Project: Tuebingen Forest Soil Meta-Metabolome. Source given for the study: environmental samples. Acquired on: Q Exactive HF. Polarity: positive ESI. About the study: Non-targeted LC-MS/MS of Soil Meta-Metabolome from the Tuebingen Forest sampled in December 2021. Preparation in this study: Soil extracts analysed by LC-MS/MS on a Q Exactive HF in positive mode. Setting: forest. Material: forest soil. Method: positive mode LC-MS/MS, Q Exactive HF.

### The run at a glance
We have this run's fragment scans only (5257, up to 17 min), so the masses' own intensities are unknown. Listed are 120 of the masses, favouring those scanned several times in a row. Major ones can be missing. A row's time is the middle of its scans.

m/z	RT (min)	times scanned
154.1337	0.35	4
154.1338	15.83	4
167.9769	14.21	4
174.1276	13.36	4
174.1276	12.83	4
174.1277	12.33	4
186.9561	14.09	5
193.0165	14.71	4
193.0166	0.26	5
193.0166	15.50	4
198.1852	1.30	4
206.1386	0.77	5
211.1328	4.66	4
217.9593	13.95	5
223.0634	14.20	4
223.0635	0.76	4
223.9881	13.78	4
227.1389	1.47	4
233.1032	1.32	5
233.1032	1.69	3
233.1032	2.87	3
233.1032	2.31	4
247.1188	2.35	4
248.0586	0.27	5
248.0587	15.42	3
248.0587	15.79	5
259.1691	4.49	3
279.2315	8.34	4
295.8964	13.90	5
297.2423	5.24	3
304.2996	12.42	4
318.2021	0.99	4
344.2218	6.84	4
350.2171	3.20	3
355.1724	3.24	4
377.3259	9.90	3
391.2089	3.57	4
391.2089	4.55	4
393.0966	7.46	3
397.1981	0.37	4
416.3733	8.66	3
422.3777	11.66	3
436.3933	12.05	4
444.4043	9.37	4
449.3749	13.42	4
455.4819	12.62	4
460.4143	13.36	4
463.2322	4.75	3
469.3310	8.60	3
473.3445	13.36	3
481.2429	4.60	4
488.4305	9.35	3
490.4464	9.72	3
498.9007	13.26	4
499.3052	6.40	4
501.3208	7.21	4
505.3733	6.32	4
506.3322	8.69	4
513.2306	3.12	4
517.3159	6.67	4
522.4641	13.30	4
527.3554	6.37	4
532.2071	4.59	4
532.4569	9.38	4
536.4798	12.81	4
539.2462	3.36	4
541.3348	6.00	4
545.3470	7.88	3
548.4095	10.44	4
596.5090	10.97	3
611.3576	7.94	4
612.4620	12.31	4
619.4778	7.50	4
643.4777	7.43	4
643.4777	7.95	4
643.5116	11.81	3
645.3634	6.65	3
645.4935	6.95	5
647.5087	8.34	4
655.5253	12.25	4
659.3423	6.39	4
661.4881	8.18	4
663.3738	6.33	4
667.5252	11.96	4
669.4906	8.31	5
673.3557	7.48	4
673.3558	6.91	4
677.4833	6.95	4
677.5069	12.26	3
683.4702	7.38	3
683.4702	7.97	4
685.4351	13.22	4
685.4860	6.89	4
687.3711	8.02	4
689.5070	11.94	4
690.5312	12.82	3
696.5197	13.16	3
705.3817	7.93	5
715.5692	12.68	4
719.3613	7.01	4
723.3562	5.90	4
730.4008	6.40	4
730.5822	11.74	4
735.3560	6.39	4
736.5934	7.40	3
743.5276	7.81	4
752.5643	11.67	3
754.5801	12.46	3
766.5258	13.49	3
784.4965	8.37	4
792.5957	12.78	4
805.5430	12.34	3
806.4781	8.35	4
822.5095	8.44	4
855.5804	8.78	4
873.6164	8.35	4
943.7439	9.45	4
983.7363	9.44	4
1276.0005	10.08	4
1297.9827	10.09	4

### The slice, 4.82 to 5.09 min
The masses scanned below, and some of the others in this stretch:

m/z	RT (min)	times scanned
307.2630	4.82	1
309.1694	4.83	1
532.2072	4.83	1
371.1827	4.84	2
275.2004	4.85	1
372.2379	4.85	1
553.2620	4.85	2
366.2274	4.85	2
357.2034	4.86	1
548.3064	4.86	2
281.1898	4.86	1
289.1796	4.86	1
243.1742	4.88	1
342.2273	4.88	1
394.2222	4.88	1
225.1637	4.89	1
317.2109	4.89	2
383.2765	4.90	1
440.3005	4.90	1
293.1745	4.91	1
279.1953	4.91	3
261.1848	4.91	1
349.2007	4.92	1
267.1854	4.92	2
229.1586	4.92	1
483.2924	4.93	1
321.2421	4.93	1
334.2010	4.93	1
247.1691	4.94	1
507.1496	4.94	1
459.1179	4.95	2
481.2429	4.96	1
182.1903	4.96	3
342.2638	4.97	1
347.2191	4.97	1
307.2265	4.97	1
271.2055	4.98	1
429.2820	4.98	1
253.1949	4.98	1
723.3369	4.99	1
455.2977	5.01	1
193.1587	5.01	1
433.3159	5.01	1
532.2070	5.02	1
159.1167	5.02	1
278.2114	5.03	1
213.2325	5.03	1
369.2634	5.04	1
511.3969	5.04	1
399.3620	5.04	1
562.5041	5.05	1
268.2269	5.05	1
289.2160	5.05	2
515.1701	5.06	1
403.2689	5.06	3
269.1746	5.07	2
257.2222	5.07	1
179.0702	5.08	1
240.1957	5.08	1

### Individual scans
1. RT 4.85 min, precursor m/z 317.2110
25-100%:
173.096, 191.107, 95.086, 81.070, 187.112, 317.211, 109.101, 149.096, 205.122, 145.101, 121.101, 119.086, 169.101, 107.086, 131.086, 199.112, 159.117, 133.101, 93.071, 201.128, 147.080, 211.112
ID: Ion C20H29O3+, likely [M+H]+ of C20H28O3; structure open. (p = 0.72).
Peaks:
  317.211 = C20H29O3+ precursor
  205.122 = C13H17O2+
  201.128 = C14H17O+
  199.112 = C14H15O+
  191.107 = C12H15O2+
  187.112 = C13H15O+
  173.096 = C12H13O+
  169.101 = C13H13+
  149.096 = C10H13O+
  147.080 = C10H11O+
  119.086 = C9H11+
  109.101 = C8H13+
  107.086 = C8H11+
  95.086 = C7H11+
  93.071 = C7H9+
  81.070 = C6H9+

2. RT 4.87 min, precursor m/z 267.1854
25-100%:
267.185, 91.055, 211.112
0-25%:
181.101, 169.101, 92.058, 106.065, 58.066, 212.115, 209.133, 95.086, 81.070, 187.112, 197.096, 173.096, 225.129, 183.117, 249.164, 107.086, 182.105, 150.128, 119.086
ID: Ion C18H23N2+, likely [M+H]+ of C18H22N2; structure open. (p = 0.84).
Peaks:
  267.185 = C18H23N2+ precursor
  209.133 = C16H17+
  183.117 = C14H15+
  181.101 = C14H13+
  169.101 = C13H13+
  150.128 = C10H16N+
  107.086 = C8H11+
  106.065 = C7H8N+
  95.086 = C7H11+
  91.055 = C7H7+
  81.070 = C6H9+
  58.066 = C3H8N+

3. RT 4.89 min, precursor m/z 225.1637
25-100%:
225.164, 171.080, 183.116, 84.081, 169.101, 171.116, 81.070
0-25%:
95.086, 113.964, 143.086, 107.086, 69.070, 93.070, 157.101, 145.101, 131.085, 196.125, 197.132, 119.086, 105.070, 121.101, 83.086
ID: Losses from the precursor: C2H4 to 197.132, C3H6 to 183.116, C4H8 to 169.101, C5H8 to 157.101. By mass alone: 171.116 C13H15+, 169.101 C13H13+, 157.101 C12H13+, 143.086 C11H11+, 119.086 C9H11+, 107.086 C8H11+, 105.070 C8H9+, 95.086 C7H11+, 93.070 C7H9+, 81.070 C6H9+. No confident formula. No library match.

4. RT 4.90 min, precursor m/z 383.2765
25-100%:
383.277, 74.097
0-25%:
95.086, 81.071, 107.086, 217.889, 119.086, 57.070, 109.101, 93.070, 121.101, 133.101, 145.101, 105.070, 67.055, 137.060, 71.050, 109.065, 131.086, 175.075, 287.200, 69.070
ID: By mass alone: 137.060 C8H9O2+, 119.086 C9H11+, 109.101 C8H13+, 109.065 C7H9O+, 107.086 C8H11+, 105.070 C8H9+, 95.086 C7H11+, 93.070 C7H9+, 74.097 C4H12N+, 71.050 C4H7O+, 69.070 C5H9+. No confident formula. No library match.

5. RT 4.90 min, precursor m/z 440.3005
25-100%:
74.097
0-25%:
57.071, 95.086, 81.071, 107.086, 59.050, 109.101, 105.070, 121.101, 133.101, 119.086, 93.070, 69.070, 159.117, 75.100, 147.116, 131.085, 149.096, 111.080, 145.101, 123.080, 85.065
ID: Composition C24H42NO6+; not identified further. (p = 0.99).
Peaks:
  119.086 = C9H11+
  109.101 = C8H13+
  107.086 = C8H11+
  105.070 = C8H9+
  95.086 = C7H11+
  93.070 = C7H9+
  81.071 = C6H9+
  69.070 = C5H9+
  59.050 = C3H7O+
  57.071 = C4H9+

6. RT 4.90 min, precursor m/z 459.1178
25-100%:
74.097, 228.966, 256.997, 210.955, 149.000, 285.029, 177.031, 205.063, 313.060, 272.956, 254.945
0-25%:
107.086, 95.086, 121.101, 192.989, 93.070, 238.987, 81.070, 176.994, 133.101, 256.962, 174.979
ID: Losses from the precursor: C6H10O4 to 313.060. By mass alone: 107.086 C8H11+, 95.086 C7H11+, 93.070 C7H9+, 81.070 C6H9+. No confident formula. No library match.

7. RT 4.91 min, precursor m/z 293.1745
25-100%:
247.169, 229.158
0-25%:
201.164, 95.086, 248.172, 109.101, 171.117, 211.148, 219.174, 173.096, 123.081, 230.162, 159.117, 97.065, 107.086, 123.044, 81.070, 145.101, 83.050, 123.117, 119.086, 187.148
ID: Level 3: related to the [M+H]+ ion of a known compound, CC(C(=O)O)=C1CCC2(C)CCC(O)C(C)C2C1=O, with +C2H2 (+26.0157 Da). That gives C17H24O4 ([M+H]+). The formula is firmer than the structure.
Peaks:
  247.169 = C16H23O2+
  229.158 = C16H21O+
  219.174 = C15H23O+
  211.148 = C16H19+
  201.164 = C15H21+
  187.148 = C14H19+
  173.096 = C12H13O+
  171.117 = C13H15+
  123.081 = C8H11O+
  119.086 = C9H11+
  109.101 = C8H13+
  107.086 = C8H11+
  97.065 = C6H9O+
  95.086 = C7H11+
  83.050 = C5H7O+
  81.070 = C6H9+

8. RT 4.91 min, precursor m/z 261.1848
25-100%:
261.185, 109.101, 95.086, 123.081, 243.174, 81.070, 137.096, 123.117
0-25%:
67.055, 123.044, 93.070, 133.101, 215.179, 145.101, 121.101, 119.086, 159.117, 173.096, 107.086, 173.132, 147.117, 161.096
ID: Composition C17H25O2+; not identified further. (p = 1.00).
Peaks:
  261.185 = C17H25O2+ precursor
  243.174 = C17H23O+
  215.179 = C16H23+
  173.132 = C13H17+
  173.096 = C12H13O+
  161.096 = C11H13O+
  137.096 = C9H13O+
  123.081 = C8H11O+
  123.044 = C7H7O2+
  119.086 = C9H11+
  109.101 = C8H13+
  107.086 = C8H11+
  95.086 = C7H11+
  93.070 = C7H9+
  81.070 = C6H9+
  67.055 = C5H7+

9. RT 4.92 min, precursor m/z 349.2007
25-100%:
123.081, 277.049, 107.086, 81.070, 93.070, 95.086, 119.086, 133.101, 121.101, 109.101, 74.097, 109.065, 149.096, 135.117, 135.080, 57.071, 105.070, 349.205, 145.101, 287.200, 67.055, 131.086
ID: Ion C20H29O5+, likely [M+H]+ of C20H28O5; structure open. (p = 0.73).
Peaks:
  349.205 = C20H29O5+ precursor
  287.200 = C19H27O2+
  149.096 = C10H13O+
  135.080 = C9H11O+
  123.081 = C8H11O+
  119.086 = C9H11+
  109.101 = C8H13+
  109.065 = C7H9O+
  107.086 = C8H11+
  105.070 = C8H9+
  95.086 = C7H11+
  93.070 = C7H9+
  81.070 = C6H9+
  67.055 = C5H7+
  57.071 = C4H9+

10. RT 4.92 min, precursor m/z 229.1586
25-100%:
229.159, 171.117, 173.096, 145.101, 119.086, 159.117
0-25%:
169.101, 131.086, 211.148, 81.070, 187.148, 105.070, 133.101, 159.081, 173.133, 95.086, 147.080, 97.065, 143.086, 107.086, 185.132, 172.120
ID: Composition C16H21O+; not identified further. May be an in-source fragment. (p = 1.00).
Peaks:
  229.159 = C16H21O+ precursor
  211.148 = C16H19+
  187.148 = C14H19+
  185.132 = C14H17+
  173.133 = C13H17+
  173.096 = C12H13O+
  171.117 = C13H15+
  169.101 = C13H13+
  159.081 = C11H11O+
  147.080 = C10H11O+
  143.086 = C11H11+
  119.086 = C9H11+
  107.086 = C8H11+
  105.070 = C8H9+
  97.065 = C6H9O+
  95.086 = C7H11+
  81.070 = C6H9+

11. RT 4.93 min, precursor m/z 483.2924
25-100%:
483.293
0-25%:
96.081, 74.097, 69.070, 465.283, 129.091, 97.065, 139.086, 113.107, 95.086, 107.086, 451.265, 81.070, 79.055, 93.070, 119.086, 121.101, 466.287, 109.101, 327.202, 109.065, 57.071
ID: Losses from the precursor: H2O to 465.283. By mass alone: 139.086 C7H11N2O+, 129.091 C7H13O2+, 119.086 C9H11+, 113.107 C6H13N2+, 109.101 C8H13+, 109.065 C7H9O+, 107.086 C8H11+, 97.065 C6H9O+, 96.081 C6H10N+, 95.086 C7H11+, 93.070 C7H9+, 81.070 C6H9+, 79.055 C6H7+. No confident formula. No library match.

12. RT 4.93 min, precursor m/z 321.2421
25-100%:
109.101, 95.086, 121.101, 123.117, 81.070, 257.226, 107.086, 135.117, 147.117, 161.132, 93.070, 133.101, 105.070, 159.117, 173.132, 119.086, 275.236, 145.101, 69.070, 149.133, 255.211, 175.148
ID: Composition C20H33O3+; not identified further. (p = 1.00).
Peaks:
  257.226 = C19H29+
  255.211 = C19H27+
  175.148 = C13H19+
  173.132 = C13H17+
  161.132 = C12H17+
  149.133 = C11H17+
  119.086 = C9H11+
  109.101 = C8H13+
  107.086 = C8H11+
  105.070 = C8H9+
  95.086 = C7H11+
  93.070 = C7H9+
  81.070 = C6H9+
  69.070 = C5H9+

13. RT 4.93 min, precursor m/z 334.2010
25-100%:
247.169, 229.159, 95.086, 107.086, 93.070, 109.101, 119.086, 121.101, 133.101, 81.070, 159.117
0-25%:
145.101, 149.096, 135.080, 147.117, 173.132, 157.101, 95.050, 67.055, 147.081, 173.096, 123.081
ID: Composition C19H28NO4+; not identified further. (p = 0.96).
Peaks:
  247.169 = C16H23O2+
  229.159 = C16H21O+
  173.132 = C13H17+
  173.096 = C12H13O+
  157.101 = C12H13+
  149.096 = C10H13O+
  147.081 = C10H11O+
  135.080 = C9H11O+
  123.081 = C8H11O+
  119.086 = C9H11+
  109.101 = C8H13+
  107.086 = C8H11+
  95.086 = C7H11+
  95.050 = C6H7O+
  93.070 = C7H9+
  81.070 = C6H9+
  67.055 = C5H7+

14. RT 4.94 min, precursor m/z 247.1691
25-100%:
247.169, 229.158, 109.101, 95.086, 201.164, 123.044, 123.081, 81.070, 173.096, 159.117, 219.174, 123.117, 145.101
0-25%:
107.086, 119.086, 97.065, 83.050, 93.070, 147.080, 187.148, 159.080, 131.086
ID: Composition C16H23O2+; not identified further. (p = 1.00).
Peaks:
  247.169 = C16H23O2+ precursor
  229.158 = C16H21O+
  219.174 = C15H23O+
  201.164 = C15H21+
  187.148 = C14H19+
  173.096 = C12H13O+
  159.080 = C11H11O+
  147.080 = C10H11O+
  123.081 = C8H11O+
  123.044 = C7H7O2+
  119.086 = C9H11+
  109.101 = C8H13+
  107.086 = C8H11+
  97.065 = C6H9O+
  95.086 = C7H11+
  93.070 = C7H9+
  83.050 = C5H7O+
  81.070 = C6H9+

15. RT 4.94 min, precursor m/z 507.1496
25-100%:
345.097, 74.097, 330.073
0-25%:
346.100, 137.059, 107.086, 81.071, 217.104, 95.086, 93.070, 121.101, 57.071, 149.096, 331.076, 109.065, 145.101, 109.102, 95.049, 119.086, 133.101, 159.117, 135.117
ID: Ion C24H27O12+, likely [M+H]+ of C24H26O12; structure open. (p = 0.92).
Peaks:
  345.097 = C18H17O7+
  330.073 = C17H14O7+•
  149.096 = C10H13O+
  137.059 = C8H9O2+
  119.086 = C9H11+
  109.102 = C8H13+
  109.065 = C7H9O+
  107.086 = C8H11+
  95.086 = C7H11+
  95.049 = C6H7O+
  93.070 = C7H9+
  81.071 = C6H9+
  57.071 = C4H9+

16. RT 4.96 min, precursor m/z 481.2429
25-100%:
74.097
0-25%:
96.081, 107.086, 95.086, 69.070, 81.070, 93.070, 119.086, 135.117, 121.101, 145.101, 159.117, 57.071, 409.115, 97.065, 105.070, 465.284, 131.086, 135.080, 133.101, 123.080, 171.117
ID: Composition C25H37O9+; not identified further. Another ion of the same compound would help confirm this. (p = 0.93).
Peaks:
  171.117 = C13H15+
  135.080 = C9H11O+
  123.080 = C8H11O+
  119.086 = C9H11+
  107.086 = C8H11+
  105.070 = C8H9+
  97.065 = C6H9O+
  95.086 = C7H11+
  93.070 = C7H9+
  81.070 = C6H9+
  69.070 = C5H9+
  57.071 = C4H9+

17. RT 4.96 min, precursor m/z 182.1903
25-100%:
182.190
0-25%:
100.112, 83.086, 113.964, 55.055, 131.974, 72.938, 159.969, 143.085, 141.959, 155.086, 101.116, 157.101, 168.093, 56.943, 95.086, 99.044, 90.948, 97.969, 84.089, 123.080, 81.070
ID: Composition C12H24N+; not identified further. (p = 0.99).
Peaks:
  182.190 = C12H24N+ precursor
  100.112 = C6H14N+
  95.086 = C7H11+
  83.086 = C6H11+
  81.070 = C6H9+
  55.055 = C4H7+

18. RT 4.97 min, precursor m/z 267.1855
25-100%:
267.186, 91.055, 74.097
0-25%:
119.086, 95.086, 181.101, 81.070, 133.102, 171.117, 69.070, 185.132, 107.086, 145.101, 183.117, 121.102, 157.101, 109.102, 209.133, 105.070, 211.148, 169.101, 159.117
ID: Ion C18H23N2+, likely [M+H]+ of C18H22N2; structure open. A better scan would help confirm this. (p = 0.79).
Peaks:
  267.186 = C18H23N2+ precursor
  211.148 = C16H19+
  209.133 = C16H17+
  185.132 = C14H17+
  183.117 = C14H15+
  181.101 = C14H13+
  171.117 = C13H15+
  169.101 = C13H13+
  157.101 = C12H13+
  119.086 = C9H11+
  109.102 = C8H13+
  107.086 = C8H11+
  105.070 = C8H9+
  95.086 = C7H11+
  91.055 = C7H7+
  81.070 = C6H9+
  74.097 = C4H12N+
  69.070 = C5H9+

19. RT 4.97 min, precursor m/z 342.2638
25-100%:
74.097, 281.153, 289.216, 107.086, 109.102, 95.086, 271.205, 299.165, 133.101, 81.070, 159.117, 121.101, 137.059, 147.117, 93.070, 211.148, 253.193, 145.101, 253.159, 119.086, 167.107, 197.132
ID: Ion formula probably C19H36NO4+. (p = 0.60).
Peaks:
  289.216 = C19H29O2+
  271.205 = C19H27O+
  211.148 = C16H19+
  167.107 = C10H15O2+
  137.059 = C8H9O2+
  119.086 = C9H11+
  109.102 = C8H13+
  107.086 = C8H11+
  95.086 = C7H11+
  93.070 = C7H9+
  81.070 = C6H9+
  74.097 = C4H12N+

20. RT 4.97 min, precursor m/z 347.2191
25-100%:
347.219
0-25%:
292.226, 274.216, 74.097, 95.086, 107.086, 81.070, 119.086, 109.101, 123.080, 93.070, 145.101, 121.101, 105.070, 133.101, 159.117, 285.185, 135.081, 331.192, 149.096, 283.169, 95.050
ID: Ion formula probably C19H32NaO4+. Another ion of the same compound would help confirm this. (p = 0.86).
Peaks:
  347.219 = C19H32NaO4+ precursor
  149.096 = C10H13O+
  135.081 = C9H11O+
  123.080 = C8H11O+
  119.086 = C9H11+
  109.101 = C8H13+
  107.086 = C8H11+
  105.070 = C8H9+
  95.086 = C7H11+
  95.050 = C6H7O+
  93.070 = C7H9+
  81.070 = C6H9+

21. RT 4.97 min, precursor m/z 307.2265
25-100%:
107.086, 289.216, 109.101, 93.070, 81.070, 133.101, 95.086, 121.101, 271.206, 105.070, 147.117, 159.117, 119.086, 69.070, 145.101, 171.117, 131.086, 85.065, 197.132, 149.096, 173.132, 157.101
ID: Ion C19H31O3+, likely [M+H]+ of C19H30O3; structure open. (p = 0.84).
Peaks:
  289.216 = C19H29O2+
  271.206 = C19H27O+
  173.132 = C13H17+
  157.101 = C12H13+
  149.096 = C10H13O+
  119.086 = C9H11+
  109.101 = C8H13+
  107.086 = C8H11+
  105.070 = C8H9+
  95.086 = C7H11+
  93.070 = C7H9+
  85.065 = C5H9O+
  81.070 = C6H9+
  69.070 = C5H9+

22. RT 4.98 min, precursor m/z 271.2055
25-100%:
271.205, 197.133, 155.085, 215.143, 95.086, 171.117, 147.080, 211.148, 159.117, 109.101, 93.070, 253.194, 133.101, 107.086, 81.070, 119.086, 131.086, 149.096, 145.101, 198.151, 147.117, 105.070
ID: Appears at about the same time as scan 21, and the two masses fit one molecule, C19H30O3, as [M+H]+ there and [M+H-2H2O]+ here. The ion is then C19H27O+.
Peaks:
  271.205 = C19H27O+ precursor
  253.194 = C19H25+
  215.143 = C15H19O+
  211.148 = C16H19+
  197.133 = C15H17+
  171.117 = C13H15+
  155.085 = C12H11+
  149.096 = C10H13O+
  147.080 = C10H11O+
  119.086 = C9H11+
  109.101 = C8H13+
  107.086 = C8H11+
  105.070 = C8H9+
  95.086 = C7H11+
  93.070 = C7H9+
  81.070 = C6H9+

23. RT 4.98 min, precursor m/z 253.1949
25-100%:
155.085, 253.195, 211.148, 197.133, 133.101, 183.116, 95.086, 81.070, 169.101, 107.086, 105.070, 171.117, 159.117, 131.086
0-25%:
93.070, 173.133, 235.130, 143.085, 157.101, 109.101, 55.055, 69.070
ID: Composition C19H25+; not identified further. (p = 1.00).
Peaks:
  253.195 = C19H25+ precursor
  211.148 = C16H19+
  197.133 = C15H17+
  183.116 = C14H15+
  173.133 = C13H17+
  171.117 = C13H15+
  169.101 = C13H13+
  157.101 = C12H13+
  155.085 = C12H11+
  143.085 = C11H11+
  109.101 = C8H13+
  107.086 = C8H11+
  105.070 = C8H9+
  95.086 = C7H11+
  93.070 = C7H9+
  81.070 = C6H9+
  69.070 = C5H9+
  55.055 = C4H7+

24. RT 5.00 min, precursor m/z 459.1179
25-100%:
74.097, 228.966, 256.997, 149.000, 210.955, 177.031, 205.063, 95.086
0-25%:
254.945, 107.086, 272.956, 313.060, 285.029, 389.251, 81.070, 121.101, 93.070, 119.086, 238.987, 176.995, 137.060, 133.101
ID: Losses from the precursor: C6H10O4 to 313.060. By mass alone: 119.086 C9H11+, 107.086 C8H11+, 95.086 C7H11+, 93.070 C7H9+, 81.070 C6H9+. No confident formula. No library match.

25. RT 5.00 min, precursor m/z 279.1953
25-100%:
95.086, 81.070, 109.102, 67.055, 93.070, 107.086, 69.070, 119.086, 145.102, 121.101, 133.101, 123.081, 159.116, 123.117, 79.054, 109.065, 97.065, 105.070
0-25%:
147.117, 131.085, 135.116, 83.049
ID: Composition C17H27O3+; not identified further. (p = 0.99).
Peaks:
  123.081 = C8H11O+
  119.086 = C9H11+
  109.102 = C8H13+
  109.065 = C7H9O+
  107.086 = C8H11+
  105.070 = C8H9+
  97.065 = C6H9O+
  95.086 = C7H11+
  93.070 = C7H9+
  83.049 = C5H7O+
  81.070 = C6H9+
  79.054 = C6H7+
  69.070 = C5H9+
  67.055 = C5H7+

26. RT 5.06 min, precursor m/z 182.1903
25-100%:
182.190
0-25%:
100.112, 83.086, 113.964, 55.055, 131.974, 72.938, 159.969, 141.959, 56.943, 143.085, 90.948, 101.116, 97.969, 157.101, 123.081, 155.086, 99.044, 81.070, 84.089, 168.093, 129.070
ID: Composition C12H24N+; not identified further. (p = 0.99).
Peaks:
  182.190 = C12H24N+ precursor
  100.112 = C6H14N+
  83.086 = C6H11+
  81.070 = C6H9+
  55.055 = C4H7+

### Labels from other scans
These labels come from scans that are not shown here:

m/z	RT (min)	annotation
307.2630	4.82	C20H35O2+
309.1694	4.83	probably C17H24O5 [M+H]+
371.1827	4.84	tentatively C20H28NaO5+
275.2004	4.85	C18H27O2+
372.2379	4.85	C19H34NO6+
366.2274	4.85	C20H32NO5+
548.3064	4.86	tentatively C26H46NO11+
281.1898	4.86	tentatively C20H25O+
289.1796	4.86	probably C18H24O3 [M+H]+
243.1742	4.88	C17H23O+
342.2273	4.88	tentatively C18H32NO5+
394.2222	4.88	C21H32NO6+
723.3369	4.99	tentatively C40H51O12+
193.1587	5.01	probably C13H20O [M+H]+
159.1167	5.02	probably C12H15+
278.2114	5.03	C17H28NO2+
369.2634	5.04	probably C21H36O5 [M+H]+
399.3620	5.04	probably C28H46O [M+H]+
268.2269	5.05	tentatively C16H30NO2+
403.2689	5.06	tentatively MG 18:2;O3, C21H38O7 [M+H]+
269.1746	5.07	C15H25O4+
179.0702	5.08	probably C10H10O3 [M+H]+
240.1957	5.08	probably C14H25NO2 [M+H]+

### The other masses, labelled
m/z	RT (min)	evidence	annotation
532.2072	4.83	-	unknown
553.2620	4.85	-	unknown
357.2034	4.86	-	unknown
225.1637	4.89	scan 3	unknown
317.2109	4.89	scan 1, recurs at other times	probably C20H28O3 [M+H]+ (perhaps background, or a peak's tail)
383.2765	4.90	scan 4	unknown
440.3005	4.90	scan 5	C24H42NO6+
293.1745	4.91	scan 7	probably C17H24O4 [M+H]+
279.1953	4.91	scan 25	C17H27O3+
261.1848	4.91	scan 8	C17H25O2+
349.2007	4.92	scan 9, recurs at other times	probably C20H28O5 [M+H]+ (perhaps background, or a peak's tail)
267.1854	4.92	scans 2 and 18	probably C18H22N2 [M+H]+
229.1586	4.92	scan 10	C16H21O+
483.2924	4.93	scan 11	unknown
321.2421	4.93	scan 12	C20H33O3+
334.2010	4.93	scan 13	C19H28NO4+
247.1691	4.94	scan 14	C16H23O2+
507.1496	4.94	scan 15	probably C24H26O12 [M+H]+
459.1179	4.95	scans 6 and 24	unknown
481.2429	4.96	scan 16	probably C25H37O9+
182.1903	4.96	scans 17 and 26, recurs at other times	C12H24N+ (perhaps background, or a peak's tail)
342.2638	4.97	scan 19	tentatively C19H36NO4+
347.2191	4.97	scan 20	tentatively C19H32NaO4+
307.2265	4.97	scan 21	probably C19H30O3 [M+H]+
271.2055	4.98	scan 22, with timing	probably [M+H-2H2O]+ of the molecule that gives 307.2265 (C19H30O3)
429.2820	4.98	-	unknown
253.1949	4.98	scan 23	C19H25+
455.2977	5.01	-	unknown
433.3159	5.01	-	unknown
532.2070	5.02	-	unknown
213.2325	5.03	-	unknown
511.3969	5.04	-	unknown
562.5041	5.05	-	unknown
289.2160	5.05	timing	probably [M+H-H2O]+ of the molecule that gives 307.2265 (C19H30O3)
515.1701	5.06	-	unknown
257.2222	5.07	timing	probably [M+NH4]+ of the molecule that gives 240.1957 (C14H25NO2)

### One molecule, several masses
- At 4.97 min, 3 masses probably come from one molecule, C19H30O3: 307.2265 [M+H]+, 289.2160 [M+H-H2O]+ and 271.2055 [M+H-2H2O]+.
- At 5.08 min, 2 masses probably come from one molecule, C14H25NO2: 240.1957 [M+H]+ and 257.2222 [M+NH4]+.